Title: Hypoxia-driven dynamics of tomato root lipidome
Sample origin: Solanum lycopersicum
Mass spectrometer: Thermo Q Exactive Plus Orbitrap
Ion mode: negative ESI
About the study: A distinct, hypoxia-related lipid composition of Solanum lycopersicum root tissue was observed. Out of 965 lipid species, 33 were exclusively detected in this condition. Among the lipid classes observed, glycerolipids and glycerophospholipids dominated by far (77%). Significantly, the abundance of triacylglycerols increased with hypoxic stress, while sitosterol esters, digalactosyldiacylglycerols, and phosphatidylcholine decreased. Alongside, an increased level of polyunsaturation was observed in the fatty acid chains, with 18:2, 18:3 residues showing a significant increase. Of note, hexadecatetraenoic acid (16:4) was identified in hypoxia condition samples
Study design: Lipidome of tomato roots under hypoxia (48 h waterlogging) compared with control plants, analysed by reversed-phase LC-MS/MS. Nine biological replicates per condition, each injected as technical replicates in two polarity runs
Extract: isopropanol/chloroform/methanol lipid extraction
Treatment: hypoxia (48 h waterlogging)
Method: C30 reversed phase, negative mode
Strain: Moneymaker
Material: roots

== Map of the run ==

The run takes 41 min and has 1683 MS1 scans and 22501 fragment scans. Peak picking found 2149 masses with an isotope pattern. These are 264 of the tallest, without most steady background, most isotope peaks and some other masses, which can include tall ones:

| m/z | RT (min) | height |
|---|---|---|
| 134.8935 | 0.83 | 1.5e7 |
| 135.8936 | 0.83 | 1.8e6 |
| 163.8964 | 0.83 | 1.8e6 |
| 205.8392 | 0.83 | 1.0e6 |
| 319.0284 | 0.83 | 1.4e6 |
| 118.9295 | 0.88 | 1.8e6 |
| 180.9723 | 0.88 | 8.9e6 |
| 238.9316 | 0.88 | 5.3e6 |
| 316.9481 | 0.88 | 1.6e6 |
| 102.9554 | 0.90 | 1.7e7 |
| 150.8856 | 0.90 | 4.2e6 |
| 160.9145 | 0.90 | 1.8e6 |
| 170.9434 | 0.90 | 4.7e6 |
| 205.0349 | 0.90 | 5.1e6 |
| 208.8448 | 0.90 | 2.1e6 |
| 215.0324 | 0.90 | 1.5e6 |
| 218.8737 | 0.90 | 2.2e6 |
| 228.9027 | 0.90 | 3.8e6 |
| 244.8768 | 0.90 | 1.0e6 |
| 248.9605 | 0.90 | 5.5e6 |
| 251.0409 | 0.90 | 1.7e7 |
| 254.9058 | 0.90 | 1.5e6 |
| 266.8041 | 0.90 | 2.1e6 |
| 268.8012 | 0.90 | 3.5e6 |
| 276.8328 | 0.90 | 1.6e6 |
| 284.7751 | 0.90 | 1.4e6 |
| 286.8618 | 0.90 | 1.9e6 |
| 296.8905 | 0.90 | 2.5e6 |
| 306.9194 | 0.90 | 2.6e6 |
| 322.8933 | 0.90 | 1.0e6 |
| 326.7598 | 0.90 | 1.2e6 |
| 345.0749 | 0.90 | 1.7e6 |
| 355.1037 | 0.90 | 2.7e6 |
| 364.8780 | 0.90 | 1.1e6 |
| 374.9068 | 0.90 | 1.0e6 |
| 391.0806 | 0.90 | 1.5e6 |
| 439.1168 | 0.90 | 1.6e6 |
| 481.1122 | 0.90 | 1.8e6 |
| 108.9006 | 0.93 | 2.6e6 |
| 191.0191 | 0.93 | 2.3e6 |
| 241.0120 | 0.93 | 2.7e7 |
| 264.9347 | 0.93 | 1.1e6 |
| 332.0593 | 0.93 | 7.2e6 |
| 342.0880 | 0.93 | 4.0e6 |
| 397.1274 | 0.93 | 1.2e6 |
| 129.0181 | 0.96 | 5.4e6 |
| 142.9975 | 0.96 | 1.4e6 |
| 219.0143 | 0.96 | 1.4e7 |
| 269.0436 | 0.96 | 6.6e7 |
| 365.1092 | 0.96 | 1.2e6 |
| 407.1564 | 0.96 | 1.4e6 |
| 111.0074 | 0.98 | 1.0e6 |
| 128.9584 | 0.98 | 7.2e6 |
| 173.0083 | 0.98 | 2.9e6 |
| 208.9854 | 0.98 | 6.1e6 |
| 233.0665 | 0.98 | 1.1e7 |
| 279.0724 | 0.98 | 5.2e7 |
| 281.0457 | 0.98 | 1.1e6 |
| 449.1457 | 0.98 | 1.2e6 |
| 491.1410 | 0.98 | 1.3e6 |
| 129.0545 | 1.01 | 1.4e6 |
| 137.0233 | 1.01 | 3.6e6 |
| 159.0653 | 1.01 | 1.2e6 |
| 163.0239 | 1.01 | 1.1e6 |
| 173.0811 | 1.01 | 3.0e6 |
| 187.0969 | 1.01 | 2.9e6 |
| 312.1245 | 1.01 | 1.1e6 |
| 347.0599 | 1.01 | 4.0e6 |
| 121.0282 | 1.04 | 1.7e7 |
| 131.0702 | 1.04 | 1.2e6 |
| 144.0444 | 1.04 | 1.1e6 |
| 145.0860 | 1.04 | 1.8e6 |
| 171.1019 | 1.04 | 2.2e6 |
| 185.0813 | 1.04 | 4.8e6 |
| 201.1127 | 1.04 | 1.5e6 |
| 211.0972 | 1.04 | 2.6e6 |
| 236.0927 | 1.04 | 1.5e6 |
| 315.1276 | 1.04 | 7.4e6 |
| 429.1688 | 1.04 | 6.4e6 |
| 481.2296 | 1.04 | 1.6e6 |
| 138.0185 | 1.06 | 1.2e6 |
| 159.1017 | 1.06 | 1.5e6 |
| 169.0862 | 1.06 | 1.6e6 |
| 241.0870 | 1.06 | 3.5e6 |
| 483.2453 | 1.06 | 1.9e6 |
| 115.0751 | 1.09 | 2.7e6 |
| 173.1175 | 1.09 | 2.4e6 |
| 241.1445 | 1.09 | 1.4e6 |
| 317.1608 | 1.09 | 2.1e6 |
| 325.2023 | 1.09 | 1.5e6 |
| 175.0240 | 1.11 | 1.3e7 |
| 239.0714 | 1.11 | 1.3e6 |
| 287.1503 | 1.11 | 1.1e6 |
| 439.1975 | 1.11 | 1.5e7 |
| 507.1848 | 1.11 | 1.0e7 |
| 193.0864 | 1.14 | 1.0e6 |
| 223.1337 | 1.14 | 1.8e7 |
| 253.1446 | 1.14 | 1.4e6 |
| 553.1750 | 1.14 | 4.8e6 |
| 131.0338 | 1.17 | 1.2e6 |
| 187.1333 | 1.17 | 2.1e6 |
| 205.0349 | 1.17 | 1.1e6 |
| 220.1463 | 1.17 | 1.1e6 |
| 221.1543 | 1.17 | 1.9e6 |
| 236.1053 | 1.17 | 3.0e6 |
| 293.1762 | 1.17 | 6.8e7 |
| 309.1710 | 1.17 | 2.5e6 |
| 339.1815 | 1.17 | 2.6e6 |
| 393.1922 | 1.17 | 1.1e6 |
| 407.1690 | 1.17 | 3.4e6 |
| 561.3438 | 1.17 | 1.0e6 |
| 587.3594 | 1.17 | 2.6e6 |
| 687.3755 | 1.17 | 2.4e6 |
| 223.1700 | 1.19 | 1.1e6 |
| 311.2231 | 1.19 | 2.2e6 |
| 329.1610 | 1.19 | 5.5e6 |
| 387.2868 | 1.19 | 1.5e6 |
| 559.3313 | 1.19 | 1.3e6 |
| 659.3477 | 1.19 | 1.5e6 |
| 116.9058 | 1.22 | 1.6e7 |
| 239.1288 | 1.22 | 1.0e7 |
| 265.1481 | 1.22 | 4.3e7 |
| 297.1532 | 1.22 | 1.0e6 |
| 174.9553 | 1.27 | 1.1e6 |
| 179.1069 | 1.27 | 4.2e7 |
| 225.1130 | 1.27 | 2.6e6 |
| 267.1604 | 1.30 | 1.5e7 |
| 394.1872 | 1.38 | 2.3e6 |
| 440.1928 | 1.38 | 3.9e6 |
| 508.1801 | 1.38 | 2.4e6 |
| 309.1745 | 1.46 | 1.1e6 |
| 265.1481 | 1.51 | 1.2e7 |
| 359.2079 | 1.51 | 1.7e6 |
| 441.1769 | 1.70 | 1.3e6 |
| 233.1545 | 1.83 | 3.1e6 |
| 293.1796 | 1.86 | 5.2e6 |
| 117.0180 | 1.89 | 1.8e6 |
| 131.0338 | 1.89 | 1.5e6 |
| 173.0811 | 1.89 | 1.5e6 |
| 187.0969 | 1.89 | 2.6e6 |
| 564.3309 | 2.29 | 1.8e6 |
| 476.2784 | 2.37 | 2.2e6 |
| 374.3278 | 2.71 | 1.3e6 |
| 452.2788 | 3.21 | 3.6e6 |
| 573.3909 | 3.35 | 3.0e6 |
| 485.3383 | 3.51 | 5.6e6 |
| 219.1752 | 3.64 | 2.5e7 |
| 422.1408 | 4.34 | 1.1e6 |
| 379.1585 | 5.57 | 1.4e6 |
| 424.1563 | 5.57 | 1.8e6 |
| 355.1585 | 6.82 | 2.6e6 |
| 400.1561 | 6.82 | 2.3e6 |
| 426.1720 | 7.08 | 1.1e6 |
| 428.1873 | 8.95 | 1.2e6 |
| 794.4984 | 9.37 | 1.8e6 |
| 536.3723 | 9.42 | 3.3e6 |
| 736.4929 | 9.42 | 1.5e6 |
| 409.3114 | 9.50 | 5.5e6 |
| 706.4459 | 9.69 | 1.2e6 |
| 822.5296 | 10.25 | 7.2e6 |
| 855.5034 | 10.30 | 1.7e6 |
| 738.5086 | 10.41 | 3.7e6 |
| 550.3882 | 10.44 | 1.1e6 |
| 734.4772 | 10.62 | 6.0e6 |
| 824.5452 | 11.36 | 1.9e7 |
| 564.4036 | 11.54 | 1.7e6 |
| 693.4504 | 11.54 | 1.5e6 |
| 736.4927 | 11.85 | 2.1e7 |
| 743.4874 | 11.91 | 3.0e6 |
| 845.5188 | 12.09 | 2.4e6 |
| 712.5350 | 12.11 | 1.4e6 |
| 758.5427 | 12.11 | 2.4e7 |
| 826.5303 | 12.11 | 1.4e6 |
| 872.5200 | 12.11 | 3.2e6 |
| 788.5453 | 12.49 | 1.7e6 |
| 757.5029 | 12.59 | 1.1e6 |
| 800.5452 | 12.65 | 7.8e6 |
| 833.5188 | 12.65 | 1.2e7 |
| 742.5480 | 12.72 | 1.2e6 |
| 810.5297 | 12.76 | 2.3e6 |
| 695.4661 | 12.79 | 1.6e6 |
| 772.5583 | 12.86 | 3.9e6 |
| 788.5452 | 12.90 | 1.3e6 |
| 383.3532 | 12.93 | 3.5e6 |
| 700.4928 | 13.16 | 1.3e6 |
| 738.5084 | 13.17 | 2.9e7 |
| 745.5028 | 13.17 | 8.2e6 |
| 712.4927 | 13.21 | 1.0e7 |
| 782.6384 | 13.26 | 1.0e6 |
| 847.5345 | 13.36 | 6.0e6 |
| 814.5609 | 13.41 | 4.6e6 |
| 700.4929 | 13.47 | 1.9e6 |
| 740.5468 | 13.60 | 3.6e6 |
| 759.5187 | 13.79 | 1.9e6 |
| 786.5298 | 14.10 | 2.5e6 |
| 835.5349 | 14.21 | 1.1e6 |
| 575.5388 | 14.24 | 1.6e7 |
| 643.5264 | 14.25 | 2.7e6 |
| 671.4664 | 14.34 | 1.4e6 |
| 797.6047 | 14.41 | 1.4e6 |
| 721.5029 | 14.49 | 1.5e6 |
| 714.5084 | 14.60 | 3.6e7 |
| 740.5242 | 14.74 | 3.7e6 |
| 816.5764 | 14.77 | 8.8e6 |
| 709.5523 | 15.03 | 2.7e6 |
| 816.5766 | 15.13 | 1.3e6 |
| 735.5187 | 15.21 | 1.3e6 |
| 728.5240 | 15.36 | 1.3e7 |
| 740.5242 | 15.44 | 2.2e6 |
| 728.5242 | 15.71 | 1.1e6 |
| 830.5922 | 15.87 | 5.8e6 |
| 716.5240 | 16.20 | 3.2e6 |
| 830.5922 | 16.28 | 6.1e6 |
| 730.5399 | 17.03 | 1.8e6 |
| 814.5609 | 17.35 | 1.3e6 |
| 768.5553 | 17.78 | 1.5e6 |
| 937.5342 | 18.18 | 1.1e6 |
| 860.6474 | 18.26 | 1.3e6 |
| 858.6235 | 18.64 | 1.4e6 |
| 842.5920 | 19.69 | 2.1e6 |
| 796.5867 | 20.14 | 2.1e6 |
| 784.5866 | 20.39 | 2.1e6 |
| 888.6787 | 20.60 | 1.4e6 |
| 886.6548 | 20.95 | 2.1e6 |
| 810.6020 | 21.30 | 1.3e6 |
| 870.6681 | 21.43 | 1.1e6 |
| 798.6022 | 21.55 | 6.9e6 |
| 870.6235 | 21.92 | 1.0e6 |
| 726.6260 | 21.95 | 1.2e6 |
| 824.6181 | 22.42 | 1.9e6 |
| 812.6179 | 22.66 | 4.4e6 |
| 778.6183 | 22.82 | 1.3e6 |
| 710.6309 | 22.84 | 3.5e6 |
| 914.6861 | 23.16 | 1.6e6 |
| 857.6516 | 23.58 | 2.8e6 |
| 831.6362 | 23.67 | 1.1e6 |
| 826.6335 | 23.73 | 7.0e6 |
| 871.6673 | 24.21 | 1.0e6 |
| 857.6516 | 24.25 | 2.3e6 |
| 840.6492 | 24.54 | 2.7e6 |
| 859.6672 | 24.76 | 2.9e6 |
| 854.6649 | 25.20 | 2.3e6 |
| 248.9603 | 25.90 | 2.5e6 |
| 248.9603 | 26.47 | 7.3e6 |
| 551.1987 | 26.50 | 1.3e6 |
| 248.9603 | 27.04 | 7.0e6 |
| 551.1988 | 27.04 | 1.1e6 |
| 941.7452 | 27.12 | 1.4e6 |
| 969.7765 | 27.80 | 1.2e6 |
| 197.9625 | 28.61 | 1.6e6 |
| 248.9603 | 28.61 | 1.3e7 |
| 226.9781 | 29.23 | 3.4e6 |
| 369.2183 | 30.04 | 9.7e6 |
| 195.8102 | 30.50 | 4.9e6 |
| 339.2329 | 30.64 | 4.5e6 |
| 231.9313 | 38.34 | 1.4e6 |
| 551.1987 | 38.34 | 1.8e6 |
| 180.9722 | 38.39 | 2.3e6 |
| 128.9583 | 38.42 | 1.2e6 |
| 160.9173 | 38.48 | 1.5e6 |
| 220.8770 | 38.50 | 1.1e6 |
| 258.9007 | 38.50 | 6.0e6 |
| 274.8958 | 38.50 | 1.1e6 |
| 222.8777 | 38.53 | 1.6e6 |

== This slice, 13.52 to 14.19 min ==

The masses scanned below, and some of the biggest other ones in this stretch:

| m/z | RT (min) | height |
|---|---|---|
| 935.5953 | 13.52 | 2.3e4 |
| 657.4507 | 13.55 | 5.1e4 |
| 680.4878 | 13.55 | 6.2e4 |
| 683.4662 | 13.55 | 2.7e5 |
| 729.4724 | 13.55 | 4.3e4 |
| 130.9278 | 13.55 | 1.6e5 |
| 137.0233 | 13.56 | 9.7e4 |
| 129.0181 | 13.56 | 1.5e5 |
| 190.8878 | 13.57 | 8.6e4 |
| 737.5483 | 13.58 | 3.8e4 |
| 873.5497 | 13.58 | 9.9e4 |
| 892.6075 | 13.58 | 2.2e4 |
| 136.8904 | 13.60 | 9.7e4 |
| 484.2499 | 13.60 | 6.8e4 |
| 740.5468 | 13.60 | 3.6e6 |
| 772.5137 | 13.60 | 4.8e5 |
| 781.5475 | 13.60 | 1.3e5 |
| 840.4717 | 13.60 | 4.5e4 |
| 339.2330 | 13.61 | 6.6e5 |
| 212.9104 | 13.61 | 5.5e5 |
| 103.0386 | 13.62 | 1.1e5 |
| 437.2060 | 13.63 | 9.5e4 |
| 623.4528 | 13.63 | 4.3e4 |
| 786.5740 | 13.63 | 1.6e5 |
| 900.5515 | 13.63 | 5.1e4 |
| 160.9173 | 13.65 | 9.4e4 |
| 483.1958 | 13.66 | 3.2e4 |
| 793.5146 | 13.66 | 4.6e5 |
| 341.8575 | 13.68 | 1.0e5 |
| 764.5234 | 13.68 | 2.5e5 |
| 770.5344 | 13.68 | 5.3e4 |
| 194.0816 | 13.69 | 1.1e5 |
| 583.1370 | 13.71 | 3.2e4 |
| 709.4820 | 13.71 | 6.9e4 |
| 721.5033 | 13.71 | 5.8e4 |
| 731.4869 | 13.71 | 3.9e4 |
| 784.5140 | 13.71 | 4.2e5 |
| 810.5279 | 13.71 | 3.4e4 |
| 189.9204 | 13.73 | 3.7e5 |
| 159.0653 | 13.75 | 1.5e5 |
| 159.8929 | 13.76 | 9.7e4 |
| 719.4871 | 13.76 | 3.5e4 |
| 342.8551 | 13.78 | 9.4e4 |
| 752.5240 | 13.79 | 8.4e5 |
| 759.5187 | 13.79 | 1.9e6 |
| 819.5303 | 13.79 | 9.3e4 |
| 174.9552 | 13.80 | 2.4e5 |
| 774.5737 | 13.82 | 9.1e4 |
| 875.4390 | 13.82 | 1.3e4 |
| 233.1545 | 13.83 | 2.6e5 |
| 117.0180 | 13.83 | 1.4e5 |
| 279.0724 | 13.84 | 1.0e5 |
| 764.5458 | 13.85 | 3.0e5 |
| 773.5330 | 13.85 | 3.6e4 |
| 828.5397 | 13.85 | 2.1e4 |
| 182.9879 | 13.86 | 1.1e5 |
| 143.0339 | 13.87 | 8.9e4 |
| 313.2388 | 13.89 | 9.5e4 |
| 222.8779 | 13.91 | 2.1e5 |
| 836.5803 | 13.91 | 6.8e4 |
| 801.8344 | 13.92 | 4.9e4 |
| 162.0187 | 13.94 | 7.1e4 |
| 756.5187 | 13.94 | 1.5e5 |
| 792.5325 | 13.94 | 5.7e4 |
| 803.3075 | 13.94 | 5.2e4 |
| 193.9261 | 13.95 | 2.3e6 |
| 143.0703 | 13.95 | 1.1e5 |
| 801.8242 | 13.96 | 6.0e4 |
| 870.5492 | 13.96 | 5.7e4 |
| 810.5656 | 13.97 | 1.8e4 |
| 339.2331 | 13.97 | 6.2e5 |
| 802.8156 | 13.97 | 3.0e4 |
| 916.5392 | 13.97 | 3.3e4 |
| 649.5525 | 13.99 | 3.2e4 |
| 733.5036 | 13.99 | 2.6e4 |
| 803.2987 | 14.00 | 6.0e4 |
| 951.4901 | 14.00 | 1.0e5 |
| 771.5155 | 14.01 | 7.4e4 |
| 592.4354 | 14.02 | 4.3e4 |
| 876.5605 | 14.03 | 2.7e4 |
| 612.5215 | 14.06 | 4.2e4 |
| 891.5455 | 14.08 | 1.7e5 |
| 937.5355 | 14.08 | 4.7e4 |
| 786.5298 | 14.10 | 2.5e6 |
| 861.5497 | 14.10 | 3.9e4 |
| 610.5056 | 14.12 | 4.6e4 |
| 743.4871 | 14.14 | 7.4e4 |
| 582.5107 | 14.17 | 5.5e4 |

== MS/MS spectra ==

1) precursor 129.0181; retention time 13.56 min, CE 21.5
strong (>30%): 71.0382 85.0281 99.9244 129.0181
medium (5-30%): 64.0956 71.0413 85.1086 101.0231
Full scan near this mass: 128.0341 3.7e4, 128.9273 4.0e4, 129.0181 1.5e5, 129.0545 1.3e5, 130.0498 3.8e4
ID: Precursor loses CO2 to 85.0281. The spectrum may be mixed.

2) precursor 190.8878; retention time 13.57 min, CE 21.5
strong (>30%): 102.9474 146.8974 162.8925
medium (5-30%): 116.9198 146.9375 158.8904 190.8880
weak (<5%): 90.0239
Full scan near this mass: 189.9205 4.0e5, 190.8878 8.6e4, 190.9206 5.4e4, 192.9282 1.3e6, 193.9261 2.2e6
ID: Likely inorganic or metal-containing ion. Estimated probability 0.80. The spectrum may be mixed.

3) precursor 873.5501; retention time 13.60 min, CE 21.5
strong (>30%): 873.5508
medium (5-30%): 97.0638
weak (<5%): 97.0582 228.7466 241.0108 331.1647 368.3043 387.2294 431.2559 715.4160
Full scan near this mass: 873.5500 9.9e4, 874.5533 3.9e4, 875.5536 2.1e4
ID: Best ion formula, uncertain: C46H82O13P-.

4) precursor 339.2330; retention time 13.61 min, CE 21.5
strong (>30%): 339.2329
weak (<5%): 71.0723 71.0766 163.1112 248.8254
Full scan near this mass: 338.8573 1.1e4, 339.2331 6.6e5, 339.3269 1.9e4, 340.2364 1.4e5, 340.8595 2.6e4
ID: Best ion formula, uncertain: C23H31O2-.

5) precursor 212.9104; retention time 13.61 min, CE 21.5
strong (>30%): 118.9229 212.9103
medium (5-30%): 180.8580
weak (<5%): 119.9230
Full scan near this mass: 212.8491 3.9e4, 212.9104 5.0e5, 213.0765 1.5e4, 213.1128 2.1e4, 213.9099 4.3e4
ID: Likely inorganic or metal-containing ion. Estimated probability 0.80.

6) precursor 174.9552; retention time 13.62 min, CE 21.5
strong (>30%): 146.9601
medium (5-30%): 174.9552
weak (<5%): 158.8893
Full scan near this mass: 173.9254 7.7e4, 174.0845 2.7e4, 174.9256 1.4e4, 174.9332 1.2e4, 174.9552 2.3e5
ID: Likely inorganic or metal-containing ion. Estimated probability 0.80.

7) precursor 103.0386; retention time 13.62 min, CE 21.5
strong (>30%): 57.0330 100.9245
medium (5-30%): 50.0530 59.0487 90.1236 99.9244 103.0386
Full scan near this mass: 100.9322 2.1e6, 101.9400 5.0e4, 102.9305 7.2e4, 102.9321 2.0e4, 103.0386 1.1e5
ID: Precursor loses CO2 to 59.0487, CH2O2 to 57.0330.

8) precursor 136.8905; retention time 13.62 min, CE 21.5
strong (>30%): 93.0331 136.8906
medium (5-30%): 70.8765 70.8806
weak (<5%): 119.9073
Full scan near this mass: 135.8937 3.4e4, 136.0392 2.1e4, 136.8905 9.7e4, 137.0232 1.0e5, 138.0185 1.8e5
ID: Likely inorganic or metal-containing ion. This scan alone may not settle the call. Estimated probability 0.78. The spectrum may be mixed.

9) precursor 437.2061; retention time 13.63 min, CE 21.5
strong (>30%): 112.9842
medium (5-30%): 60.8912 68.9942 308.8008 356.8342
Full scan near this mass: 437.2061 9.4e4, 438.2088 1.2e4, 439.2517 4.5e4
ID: Best ion formula, uncertain: C23H30N2NaO5-. Another ion of the same compound would help confirm this.

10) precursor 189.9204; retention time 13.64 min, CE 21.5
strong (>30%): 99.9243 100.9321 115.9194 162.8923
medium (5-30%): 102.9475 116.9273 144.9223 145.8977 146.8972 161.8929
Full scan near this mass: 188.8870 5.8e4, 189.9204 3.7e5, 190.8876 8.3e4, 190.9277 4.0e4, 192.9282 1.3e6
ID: Likely inorganic or metal-containing ion. Estimated probability 0.80.

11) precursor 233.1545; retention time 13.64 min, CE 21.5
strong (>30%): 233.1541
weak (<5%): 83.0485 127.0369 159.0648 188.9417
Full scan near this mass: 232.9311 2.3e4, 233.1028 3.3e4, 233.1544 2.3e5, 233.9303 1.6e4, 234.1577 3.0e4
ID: Best ion formula, uncertain: C15H21O2-. This scan alone may not settle the call.

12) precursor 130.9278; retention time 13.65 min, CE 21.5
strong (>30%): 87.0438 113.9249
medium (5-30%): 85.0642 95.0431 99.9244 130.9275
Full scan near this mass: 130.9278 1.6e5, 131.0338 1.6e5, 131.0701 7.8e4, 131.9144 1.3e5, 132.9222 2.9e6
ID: Likely inorganic or metal-containing ion. Estimated probability 0.80. The spectrum may be mixed.

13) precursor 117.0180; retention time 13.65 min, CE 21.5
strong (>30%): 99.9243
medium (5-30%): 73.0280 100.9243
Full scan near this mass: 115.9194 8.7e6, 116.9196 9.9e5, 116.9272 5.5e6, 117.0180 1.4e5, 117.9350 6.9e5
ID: Likely inorganic or metal-containing ion. Estimated probability 0.80. The spectrum may be mixed.

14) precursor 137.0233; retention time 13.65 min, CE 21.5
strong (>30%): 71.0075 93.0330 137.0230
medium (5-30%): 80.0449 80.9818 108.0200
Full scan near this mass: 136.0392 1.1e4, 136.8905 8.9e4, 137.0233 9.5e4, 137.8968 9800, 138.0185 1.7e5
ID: Precursor loses CO2 to 93.0330. The spectrum may be mixed.

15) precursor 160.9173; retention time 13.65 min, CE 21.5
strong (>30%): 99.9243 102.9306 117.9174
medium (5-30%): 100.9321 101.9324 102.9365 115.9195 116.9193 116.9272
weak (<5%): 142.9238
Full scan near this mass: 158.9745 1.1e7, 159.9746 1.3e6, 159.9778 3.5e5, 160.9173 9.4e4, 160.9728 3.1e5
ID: Likely inorganic or metal-containing ion. Estimated probability 0.80. The spectrum may be mixed.

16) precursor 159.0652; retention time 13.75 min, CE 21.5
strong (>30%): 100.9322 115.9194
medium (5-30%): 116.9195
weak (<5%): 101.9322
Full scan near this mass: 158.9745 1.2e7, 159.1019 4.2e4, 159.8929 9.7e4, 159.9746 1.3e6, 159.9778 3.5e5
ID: Likely inorganic or metal-containing ion. Estimated probability 0.80. The spectrum may be mixed.

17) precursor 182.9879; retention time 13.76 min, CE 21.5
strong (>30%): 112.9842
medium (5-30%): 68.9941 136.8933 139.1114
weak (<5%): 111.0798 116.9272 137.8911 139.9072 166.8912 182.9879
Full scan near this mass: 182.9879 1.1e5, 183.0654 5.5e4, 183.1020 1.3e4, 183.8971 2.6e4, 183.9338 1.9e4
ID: Likely inorganic or metal-containing ion. Estimated probability 0.80.

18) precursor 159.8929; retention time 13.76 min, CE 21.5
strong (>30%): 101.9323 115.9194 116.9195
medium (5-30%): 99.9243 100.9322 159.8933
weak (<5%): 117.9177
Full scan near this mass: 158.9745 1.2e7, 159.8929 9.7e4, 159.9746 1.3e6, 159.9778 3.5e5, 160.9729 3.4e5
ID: Likely inorganic or metal-containing ion. Estimated probability 0.80. The spectrum may be mixed.

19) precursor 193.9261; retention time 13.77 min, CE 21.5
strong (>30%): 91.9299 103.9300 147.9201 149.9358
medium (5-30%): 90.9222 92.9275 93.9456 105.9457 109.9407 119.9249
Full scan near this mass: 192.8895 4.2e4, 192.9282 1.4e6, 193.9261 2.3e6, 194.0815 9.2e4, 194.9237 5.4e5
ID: Likely inorganic or metal-containing ion. Estimated probability 0.80.

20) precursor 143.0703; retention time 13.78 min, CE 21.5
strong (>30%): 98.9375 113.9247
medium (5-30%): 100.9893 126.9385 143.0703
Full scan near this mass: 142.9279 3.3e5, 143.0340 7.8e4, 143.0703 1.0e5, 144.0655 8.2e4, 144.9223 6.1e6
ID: Likely inorganic or metal-containing ion. This scan alone may not settle the call. Estimated probability 0.78. The spectrum may be mixed.

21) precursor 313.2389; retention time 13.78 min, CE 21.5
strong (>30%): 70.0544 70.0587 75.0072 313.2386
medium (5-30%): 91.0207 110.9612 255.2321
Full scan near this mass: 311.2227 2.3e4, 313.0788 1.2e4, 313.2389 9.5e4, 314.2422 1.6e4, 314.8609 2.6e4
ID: Likely formula C18H34O4 ([M-H]-, ion C18H33O4-). Some main peaks are unassigned, so the spectrum may be mixed.

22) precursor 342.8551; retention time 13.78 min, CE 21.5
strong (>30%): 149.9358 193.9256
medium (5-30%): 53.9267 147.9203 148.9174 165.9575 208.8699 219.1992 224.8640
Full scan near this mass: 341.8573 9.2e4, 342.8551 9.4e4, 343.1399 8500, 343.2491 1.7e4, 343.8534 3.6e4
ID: Likely inorganic or metal-containing ion. Estimated probability 0.80.

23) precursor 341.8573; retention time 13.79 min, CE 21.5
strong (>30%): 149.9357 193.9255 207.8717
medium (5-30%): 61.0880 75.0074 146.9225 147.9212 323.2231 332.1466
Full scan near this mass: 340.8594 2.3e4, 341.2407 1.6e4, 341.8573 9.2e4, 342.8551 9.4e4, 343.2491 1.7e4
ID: Likely inorganic or metal-containing ion. Estimated probability 0.80.

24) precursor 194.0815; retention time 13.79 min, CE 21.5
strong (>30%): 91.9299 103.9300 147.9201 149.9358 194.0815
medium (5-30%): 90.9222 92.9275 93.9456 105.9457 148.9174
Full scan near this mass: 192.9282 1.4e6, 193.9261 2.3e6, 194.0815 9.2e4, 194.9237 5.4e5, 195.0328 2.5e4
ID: Likely inorganic or metal-containing ion. Estimated probability 0.80. The spectrum may be mixed.

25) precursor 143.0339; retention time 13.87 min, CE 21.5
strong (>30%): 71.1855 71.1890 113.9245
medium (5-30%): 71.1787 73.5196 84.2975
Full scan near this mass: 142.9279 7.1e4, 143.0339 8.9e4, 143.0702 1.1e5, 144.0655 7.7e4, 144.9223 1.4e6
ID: Likely inorganic or metal-containing ion. This scan alone may not settle the call. Estimated probability 0.78. The spectrum may be mixed.

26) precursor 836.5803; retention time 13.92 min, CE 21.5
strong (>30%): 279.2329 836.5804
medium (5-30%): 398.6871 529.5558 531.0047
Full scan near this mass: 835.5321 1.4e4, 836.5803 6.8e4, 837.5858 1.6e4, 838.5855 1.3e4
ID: Likely formula C47H84NO9P ([M-H]-, ion C47H83NO9P-). This scan alone may not settle the call. Estimated probability 0.73.
Peaks:
- 279.2329 C18H31O2-
- 836.5804 C47H83NO9P- precursor
Structure candidates for C47H84NO9P [M-H]-, most likely first:
- CCCCCC=CCC=CCCCCCCCC(=O)OCC(COP(=O)(O)OCCNC(=O)CCCCC)OC(=O)CCCCCCCC=CCC=CCCCCC 14%
- CCCCCC=CCC=CCCCCCCCC(=O)OCC(COP(=O)(O)OCCNC(=O)CCCCC)OC(=O)CCCCCCCC=CC=CCCCCCC 4%
- CCCC=CCC=CCCCCCCCC(=O)OC(COC(=O)CCCCCCCC=CCC=CCCCCC)COP(=O)(O)OCCNC(=O)CCCCCCC 4%
- something else 78%

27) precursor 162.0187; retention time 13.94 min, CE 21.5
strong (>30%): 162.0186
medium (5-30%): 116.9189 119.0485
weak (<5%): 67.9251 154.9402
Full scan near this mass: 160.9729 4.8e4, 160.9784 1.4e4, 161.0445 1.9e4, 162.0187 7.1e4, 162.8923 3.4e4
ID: Likely inorganic or metal-containing ion. Estimated probability 0.65.

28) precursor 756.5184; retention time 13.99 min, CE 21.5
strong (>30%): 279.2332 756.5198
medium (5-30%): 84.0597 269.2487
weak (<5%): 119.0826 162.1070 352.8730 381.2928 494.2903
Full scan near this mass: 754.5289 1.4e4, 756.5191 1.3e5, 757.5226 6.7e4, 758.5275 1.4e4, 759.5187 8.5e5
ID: Likely formula C41H76NO9P ([M-H]-, ion C41H75NO9P-). Estimated probability 0.72.
Peaks:
- 269.2487 C17H33O2-
- 279.2332 C18H31O2-
- 756.5198 C41H75NO9P- precursor

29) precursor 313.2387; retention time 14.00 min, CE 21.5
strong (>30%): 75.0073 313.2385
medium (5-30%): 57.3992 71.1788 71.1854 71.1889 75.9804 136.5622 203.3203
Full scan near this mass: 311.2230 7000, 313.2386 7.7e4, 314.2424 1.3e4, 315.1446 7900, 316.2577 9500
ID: Ion formula C18H33O4-; adduct and structure open. This scan alone may not settle the call.

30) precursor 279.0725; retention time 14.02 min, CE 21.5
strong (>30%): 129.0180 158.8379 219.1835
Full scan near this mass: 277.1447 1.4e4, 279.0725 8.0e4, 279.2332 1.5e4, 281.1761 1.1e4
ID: Best ion formula, uncertain: C10H15O9-. This scan alone may not settle the call.

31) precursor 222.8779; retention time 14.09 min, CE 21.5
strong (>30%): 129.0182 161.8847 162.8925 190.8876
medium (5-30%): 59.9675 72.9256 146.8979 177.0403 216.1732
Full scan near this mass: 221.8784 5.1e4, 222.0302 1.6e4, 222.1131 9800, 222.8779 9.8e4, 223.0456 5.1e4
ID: Likely inorganic or metal-containing ion. Estimated probability 0.80.

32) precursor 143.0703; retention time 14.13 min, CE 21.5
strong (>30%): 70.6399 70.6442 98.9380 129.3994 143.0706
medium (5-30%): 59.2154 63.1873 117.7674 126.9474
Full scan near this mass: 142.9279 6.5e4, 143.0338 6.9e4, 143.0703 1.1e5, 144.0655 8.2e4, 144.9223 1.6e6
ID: Likely inorganic or metal-containing ion. This scan alone may not settle the call. Estimated probability 0.78. The spectrum may be mixed.

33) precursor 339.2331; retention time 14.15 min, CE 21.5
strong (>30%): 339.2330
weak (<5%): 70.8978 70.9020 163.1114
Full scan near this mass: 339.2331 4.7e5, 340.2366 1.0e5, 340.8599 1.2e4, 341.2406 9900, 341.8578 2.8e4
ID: Ion formula C23H31O2-; adduct and structure open.

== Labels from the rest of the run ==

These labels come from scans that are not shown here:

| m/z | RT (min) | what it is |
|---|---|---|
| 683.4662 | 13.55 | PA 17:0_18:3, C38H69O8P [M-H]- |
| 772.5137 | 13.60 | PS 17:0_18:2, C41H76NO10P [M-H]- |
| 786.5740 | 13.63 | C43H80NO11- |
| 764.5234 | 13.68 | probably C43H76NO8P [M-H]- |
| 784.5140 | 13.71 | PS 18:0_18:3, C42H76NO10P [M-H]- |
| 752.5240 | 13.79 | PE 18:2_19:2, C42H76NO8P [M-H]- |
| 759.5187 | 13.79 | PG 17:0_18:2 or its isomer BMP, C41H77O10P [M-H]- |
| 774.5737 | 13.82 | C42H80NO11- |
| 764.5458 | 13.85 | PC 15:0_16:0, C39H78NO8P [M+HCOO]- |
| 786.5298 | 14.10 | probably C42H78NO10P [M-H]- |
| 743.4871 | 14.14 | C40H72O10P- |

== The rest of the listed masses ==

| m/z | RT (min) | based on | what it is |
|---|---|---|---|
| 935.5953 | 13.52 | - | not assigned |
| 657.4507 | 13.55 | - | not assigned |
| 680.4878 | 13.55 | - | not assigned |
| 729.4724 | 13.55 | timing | probably [M+HCOO]- of the molecule that gives 683.4662 (PA 17:0_18:3) |
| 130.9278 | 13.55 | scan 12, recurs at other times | probably an inorganic or metal-containing ion (perhaps background, or a peak's tail) |
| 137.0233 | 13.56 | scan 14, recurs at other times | not assigned (perhaps background, or a peak's tail) |
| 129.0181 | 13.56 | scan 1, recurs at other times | not assigned (perhaps background, or a peak's tail) |
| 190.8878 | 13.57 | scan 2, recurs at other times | probably an inorganic or metal-containing ion (perhaps background, or a peak's tail) |
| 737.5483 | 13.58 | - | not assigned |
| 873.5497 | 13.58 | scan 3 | tentatively C46H82O13P- |
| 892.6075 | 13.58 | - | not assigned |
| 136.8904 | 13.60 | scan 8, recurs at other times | probably an inorganic or metal-containing ion (perhaps background, or a peak's tail) |
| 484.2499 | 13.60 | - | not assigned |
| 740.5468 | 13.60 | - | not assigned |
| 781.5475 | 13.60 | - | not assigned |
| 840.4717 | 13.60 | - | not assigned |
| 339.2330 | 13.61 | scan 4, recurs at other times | tentatively C23H31O2- (perhaps background, or a peak's tail) |
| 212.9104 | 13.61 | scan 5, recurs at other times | probably an inorganic or metal-containing ion (perhaps background, or a peak's tail) |
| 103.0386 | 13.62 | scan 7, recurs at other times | not assigned (perhaps background, or a peak's tail) |
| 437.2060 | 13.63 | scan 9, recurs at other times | tentatively C23H30N2NaO5- (perhaps background, or a peak's tail) |
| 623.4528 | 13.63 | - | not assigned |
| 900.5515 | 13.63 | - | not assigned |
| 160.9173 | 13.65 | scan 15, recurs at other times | probably an inorganic or metal-containing ion (perhaps background, or a peak's tail) |
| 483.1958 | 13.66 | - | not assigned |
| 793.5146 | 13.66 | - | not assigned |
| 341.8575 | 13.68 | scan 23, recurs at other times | probably an inorganic or metal-containing ion (perhaps background, or a peak's tail) |
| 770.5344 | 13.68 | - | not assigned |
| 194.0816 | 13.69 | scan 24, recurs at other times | probably an inorganic or metal-containing ion (perhaps background, or a peak's tail) |
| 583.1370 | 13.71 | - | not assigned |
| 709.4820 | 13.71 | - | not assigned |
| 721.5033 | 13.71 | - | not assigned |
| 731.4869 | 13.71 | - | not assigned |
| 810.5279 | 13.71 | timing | probably [M+HCOO]- of the molecule that gives 764.5234 (C43H76NO8P) |
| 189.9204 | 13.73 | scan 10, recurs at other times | probably an inorganic or metal-containing ion (perhaps background, or a peak's tail) |
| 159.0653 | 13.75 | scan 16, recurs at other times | probably an inorganic or metal-containing ion (perhaps background, or a peak's tail) |
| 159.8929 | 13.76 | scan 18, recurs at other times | probably an inorganic or metal-containing ion (perhaps background, or a peak's tail) |
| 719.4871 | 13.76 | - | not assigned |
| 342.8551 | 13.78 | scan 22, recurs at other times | probably an inorganic or metal-containing ion (perhaps background, or a peak's tail) |
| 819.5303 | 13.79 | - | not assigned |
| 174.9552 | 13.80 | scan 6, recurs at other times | probably an inorganic or metal-containing ion (perhaps background, or a peak's tail) |
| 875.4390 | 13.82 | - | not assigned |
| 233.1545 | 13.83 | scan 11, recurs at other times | tentatively C15H21O2- (perhaps background, or a peak's tail) |
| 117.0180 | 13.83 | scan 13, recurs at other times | probably an inorganic or metal-containing ion (perhaps background, or a peak's tail) |
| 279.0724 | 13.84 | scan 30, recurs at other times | tentatively C10H15O9- (perhaps background, or a peak's tail) |
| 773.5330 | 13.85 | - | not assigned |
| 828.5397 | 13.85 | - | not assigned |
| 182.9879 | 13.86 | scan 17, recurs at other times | probably an inorganic or metal-containing ion (perhaps background, or a peak's tail) |
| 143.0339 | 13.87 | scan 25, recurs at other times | probably an inorganic or metal-containing ion (perhaps background, or a peak's tail) |
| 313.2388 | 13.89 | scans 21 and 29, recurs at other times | probably C18H34O4 [M-H]- (the spectrum may be mixed) (perhaps background, or a peak's tail) |
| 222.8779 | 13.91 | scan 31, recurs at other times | probably an inorganic or metal-containing ion (perhaps background, or a peak's tail) |
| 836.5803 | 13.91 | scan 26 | probably C47H84NO9P [M-H]- |
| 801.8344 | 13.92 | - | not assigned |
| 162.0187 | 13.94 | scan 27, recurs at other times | probably an inorganic or metal-containing ion (perhaps background, or a peak's tail) |
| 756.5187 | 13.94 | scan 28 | probably C41H76NO9P [M-H]- |
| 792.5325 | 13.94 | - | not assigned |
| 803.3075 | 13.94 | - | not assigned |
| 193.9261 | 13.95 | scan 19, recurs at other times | probably an inorganic or metal-containing ion (perhaps background, or a peak's tail) |
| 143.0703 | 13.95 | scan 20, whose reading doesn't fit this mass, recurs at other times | not assigned (perhaps background, or a peak's tail) |
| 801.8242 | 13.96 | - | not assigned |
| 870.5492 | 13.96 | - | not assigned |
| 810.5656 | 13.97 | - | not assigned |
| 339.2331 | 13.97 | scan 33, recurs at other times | probably C23H31O2- (perhaps background, or a peak's tail) |
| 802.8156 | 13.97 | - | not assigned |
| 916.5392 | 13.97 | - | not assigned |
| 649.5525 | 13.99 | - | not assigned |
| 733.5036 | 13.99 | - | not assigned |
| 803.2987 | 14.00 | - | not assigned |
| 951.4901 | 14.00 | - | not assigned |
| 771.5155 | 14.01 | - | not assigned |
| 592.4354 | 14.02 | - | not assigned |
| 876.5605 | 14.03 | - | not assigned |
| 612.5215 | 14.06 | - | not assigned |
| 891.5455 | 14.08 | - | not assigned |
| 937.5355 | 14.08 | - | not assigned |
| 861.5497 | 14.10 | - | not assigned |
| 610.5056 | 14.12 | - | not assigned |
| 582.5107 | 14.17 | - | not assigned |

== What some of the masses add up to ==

- At 13.55 min, 2 masses probably come from one molecule, PA 17:0_18:3 (C38H69O8P): 683.4662 [M-H]- and 729.4724 [M+HCOO]-.
- At 13.68 min, 2 masses probably come from one molecule, C43H76NO8P: 764.5234 [M-H]- and 810.5279 [M+HCOO]-.